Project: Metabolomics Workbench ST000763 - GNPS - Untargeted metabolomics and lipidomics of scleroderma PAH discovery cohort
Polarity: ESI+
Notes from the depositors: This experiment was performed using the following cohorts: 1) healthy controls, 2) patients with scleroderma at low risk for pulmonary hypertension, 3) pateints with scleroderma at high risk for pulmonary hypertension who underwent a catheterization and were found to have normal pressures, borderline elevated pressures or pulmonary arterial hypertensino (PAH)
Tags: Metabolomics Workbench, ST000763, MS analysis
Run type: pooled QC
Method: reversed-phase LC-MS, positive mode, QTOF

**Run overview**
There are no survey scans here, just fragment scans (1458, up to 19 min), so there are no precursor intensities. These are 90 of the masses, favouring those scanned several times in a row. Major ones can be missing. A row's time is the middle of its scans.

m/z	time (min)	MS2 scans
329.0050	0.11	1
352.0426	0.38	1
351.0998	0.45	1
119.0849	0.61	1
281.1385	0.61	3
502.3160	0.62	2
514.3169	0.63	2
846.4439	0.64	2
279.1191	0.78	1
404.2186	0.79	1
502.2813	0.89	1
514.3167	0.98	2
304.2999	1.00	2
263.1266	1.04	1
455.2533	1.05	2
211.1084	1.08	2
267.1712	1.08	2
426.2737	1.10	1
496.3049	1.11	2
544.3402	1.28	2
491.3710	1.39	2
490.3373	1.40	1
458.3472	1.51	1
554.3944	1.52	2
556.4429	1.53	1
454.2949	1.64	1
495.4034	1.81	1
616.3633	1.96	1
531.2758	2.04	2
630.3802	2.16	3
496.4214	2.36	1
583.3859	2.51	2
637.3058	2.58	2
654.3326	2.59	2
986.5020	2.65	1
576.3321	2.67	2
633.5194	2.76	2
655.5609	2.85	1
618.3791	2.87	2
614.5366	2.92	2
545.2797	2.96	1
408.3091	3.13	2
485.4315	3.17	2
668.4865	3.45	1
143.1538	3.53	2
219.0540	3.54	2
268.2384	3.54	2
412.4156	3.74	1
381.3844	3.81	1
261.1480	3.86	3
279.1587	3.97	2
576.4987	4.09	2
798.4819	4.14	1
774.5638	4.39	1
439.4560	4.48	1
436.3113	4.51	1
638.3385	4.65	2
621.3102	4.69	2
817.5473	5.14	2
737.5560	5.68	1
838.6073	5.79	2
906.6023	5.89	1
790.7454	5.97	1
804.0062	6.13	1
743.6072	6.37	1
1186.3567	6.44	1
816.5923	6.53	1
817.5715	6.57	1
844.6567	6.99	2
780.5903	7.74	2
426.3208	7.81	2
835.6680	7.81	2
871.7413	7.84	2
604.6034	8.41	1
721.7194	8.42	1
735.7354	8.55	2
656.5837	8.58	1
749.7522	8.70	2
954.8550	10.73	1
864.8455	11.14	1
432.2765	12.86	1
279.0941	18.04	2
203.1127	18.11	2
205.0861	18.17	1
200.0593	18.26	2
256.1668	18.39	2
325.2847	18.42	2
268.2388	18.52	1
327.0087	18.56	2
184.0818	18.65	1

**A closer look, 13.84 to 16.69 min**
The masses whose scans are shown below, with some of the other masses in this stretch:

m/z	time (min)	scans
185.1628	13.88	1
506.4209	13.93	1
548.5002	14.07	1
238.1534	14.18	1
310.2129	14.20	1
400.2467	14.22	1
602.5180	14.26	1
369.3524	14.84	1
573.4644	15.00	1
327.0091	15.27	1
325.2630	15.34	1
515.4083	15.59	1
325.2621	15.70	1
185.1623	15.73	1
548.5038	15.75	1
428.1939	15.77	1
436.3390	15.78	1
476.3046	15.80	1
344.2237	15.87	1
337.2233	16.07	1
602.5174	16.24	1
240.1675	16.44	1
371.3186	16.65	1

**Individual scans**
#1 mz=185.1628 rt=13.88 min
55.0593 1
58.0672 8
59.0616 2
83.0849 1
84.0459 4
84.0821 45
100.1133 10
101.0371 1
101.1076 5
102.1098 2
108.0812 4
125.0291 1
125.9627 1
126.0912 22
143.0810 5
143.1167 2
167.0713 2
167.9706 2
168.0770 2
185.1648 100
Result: Ion formula probably C10H21N2O+.
Peak assignments:
- 59.0616 C2H7N2+
- 84.0821 C5H10N+
- 100.1133 C6H14N+
- 101.1076 C5H13N2+
- 108.0812 C7H10N+
- 126.0912 C7H12NO+
- 185.1648 C10H21N2O+ (precursor)

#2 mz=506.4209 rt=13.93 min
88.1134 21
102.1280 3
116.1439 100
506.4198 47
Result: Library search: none. Candidate ion formulas, none certain: C31H56NO4+ 0.83. Assuming C31H56NO4+: fragments: 116.1439 C7H18N+, 88.1134 C5H14N+.

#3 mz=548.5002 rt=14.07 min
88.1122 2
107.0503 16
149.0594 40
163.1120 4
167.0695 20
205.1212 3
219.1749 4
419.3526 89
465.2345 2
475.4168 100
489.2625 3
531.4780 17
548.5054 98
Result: [M+NH4]+ of C35H62O3; probably Irganox 1076, CCCCCCCCCCCCCCCCCCOC(=O)CCc1cc(C(C)(C)C)c(O)c(C(C)(C)C)c1 or a near isomer. Class: Fatty Acyls.
Candidates for C35H62O3 [M+NH4]+, with the chance of each:
- Irganox 1076, CCCCCCCCCCCCCCCCCCOC(=O)CCc1cc(C(C)(C)C)c(O)c(C(C)(C)C)c1, p=45%
- octadecyl 3-(2,3-ditert-butyl-4-hydroxyphenyl)propanoate, CCCCCCCCCCCCCCCCCCOC(=O)CCc1ccc(O)c(C(C)(C)C)c1C(C)(C)C, p=3%
- other, p=52%
Peak assignments:
- 107.0503 C7H7O+
- 149.0594 C9H9O2+
- 163.1120 C11H15O+
- 167.0695 C9H11O3+
- 419.3526 C27H47O3+
- 475.4168 C31H55O3+
- 531.4780 C35H63O3+
- 548.5054 C35H66NO3+ (precursor)

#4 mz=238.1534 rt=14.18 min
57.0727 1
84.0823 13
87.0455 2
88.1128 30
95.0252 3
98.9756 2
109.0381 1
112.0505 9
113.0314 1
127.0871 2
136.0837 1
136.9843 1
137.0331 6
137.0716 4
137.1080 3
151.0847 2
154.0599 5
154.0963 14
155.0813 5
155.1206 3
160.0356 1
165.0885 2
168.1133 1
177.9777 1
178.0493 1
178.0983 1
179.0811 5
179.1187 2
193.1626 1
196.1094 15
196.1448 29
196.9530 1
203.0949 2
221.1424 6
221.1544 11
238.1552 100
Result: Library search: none. Formula: undetermined. Low-mass fragments fit 88.1128 C5H14N+.

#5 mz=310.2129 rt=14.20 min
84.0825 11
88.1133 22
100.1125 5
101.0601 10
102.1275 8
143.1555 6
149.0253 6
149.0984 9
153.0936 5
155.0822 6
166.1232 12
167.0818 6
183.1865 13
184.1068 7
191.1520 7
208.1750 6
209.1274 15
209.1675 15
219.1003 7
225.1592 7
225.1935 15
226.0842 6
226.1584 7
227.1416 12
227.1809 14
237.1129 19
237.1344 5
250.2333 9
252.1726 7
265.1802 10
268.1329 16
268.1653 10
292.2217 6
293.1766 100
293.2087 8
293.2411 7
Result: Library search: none. Formula: undetermined. Precursor loses C3H6 to 268.1653. Low-mass fragments fit 143.1555 C8H19N2+, 102.1275 C6H16N+, 100.1125 C6H14N+, 88.1133 C5H14N+.

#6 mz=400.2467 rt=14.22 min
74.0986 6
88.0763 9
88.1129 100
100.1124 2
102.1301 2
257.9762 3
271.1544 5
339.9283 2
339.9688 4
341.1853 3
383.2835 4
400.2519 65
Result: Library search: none. Candidate ion formulas, none certain: C17H39NO7P+ 0.38; C19H34N3O6+ 0.20. Low-mass fragments fit 88.1129 C5H14N+, 88.0763 C4H10NO+.

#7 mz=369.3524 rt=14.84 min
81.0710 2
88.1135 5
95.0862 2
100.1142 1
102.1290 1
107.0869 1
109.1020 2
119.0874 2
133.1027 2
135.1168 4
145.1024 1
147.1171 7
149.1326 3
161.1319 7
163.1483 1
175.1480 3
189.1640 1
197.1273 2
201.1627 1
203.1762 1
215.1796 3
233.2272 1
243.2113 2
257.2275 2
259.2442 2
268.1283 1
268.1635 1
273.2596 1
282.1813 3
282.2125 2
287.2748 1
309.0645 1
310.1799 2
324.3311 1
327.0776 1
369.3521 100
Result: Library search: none. Formula: undetermined. Precursor loses CH3NO to 324.3311. Low-mass fragments fit 163.1483 C12H19+, 149.1326 C11H17+, 147.1171 C11H15+, 145.1024 C11H13+, 135.1168 C10H15+, 133.1027 C10H13+, 109.1020 C8H13+, 107.0869 C8H11+, 102.1290 C6H16N+, 95.0862 C7H11+, 88.1135 C5H14N+, 81.0710 C6H9+.

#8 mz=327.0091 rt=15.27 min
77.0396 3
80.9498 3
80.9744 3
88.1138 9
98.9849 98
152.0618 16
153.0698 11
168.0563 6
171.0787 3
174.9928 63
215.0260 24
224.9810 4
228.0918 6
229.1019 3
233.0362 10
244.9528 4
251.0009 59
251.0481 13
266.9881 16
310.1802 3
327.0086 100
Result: Ion C9H19Cl3O4P+, likely [M+H]+ of C9H18Cl3O4P; structure open.

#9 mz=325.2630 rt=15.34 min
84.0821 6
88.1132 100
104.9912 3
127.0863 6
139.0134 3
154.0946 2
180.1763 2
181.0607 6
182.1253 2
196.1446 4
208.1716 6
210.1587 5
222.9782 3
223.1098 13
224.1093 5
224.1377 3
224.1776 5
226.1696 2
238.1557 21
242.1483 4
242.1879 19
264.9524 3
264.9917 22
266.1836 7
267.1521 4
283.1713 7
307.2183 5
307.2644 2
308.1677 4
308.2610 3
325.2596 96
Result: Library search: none. Formula: undetermined. Low-mass fragments fit 88.1132 C5H14N+, 84.0821 C5H10N+.

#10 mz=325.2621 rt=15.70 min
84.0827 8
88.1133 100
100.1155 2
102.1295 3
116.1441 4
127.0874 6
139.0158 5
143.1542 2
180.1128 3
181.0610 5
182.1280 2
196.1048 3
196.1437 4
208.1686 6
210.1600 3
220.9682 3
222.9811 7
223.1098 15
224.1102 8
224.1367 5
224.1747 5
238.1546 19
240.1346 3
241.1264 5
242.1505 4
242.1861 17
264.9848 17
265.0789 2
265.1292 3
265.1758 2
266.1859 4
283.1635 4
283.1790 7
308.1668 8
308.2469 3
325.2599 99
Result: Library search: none. Formula: undetermined. Low-mass fragments fit 127.0874 C6H11N2O+, 88.1133 C5H14N+.

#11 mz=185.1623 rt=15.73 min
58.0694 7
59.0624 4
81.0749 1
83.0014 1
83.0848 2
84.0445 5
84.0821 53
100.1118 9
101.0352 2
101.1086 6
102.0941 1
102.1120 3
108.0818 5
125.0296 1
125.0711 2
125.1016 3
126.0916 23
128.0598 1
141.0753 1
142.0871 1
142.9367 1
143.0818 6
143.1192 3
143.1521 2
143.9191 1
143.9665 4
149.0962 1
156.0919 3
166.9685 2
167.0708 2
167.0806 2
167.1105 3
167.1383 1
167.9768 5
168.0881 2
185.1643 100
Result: Ion formula probably C10H21N2O+.
Peak assignments:
- 83.0848 C6H11+
- 84.0445 C4H6NO+
- 84.0821 C5H10N+
- 100.1118 C6H14N+
- 101.1086 C5H13N2+
- 108.0818 C7H10N+
- 126.0916 C7H12NO+
- 143.1192 C7H15N2O+
- 185.1643 C10H21N2O+ (precursor)

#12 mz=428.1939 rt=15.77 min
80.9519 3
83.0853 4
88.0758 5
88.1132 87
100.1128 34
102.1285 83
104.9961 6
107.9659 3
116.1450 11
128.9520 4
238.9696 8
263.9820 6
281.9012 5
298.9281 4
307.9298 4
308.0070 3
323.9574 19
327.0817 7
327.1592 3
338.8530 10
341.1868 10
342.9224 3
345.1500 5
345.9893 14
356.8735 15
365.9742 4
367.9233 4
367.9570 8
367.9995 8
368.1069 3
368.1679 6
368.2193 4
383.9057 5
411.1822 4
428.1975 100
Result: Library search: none. Formula: undetermined. Low-mass fragments fit 102.1285 C6H16N+, 100.1128 C6H14N+, 88.1132 C5H14N+, 88.0758 C4H10NO+.

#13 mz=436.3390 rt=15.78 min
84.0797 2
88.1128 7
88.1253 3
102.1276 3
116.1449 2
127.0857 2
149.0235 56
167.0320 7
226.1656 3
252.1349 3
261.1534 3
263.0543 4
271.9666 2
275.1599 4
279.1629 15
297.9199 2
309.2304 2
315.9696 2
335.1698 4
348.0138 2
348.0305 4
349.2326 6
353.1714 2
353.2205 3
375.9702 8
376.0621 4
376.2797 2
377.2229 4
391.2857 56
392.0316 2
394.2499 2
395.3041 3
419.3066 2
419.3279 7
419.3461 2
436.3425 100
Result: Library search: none. Formula: undetermined. Low-mass fragments fit 102.1276 C6H16N+, 88.1128 C5H14N+.

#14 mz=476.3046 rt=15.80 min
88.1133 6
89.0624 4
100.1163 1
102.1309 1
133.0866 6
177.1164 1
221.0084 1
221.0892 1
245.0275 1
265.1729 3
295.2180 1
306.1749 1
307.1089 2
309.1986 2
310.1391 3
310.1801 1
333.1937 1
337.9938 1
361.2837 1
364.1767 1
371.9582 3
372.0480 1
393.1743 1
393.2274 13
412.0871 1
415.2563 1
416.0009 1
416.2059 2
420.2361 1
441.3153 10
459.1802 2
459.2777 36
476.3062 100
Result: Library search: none. Formula: undetermined. Precursor loses NH3 to 459.2777. Low-mass fragments fit 88.1133 C5H14N+.

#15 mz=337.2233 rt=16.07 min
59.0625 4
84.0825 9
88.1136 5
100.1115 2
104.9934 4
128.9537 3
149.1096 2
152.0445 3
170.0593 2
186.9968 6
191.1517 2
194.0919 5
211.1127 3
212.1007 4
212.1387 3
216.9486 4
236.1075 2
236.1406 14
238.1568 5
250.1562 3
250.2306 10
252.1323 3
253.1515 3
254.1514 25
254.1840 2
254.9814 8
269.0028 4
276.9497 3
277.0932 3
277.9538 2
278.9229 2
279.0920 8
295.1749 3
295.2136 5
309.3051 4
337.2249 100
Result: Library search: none. Formula: undetermined. Precursor loses C2H2O to 295.2136, C3H6 to 295.1749. Low-mass fragments fit 100.1115 C6H14N+.

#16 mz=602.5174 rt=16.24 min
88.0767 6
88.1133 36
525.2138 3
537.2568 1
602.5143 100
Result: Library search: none. Candidate ion formulas, none certain: C38H68NO4+ 0.55. Low-mass fragments fit 88.1133 C5H14N+, 88.0767 C4H10NO+.

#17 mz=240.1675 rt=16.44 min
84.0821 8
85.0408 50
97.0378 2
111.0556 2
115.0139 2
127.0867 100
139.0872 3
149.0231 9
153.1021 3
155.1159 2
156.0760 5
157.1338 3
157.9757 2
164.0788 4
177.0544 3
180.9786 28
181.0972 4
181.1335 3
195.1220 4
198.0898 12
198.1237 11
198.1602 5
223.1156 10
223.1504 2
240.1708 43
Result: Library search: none. Formula: undetermined.

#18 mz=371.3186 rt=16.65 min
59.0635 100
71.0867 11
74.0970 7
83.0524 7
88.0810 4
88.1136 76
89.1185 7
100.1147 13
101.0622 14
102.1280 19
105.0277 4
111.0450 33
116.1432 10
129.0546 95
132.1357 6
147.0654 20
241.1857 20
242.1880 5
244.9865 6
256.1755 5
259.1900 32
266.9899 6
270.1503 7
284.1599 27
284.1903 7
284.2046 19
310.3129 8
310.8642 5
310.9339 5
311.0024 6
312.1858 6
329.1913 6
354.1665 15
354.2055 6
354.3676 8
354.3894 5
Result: Ion C22H43O4+, likely [M+H]+ of C22H42O4; structure open.

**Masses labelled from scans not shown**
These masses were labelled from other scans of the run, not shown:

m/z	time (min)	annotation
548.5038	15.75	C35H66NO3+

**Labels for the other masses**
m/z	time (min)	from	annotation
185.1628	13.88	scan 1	tentatively C10H21N2O+
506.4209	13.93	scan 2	not assigned
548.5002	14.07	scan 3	likely Irganox 1076 or an isomer, C35H62O3 [M+NH4]+, usually a lab contaminant
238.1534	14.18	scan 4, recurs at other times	not assigned (perhaps background, or a peak's tail)
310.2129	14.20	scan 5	not assigned
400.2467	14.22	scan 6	not assigned
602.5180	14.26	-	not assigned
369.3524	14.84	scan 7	not assigned
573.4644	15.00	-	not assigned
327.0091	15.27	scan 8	probably C9H18Cl3O4P [M+H]+
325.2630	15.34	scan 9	not assigned
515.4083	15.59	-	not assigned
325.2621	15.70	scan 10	not assigned
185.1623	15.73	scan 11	tentatively C10H21N2O+
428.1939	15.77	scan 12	not assigned
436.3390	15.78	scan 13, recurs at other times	not assigned (perhaps background, or a peak's tail)
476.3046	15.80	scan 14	not assigned
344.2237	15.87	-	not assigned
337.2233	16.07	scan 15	not assigned
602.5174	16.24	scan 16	not assigned
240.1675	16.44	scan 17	not assigned
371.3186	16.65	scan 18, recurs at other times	probably C22H42O4 [M+H]+ (perhaps background, or a peak's tail)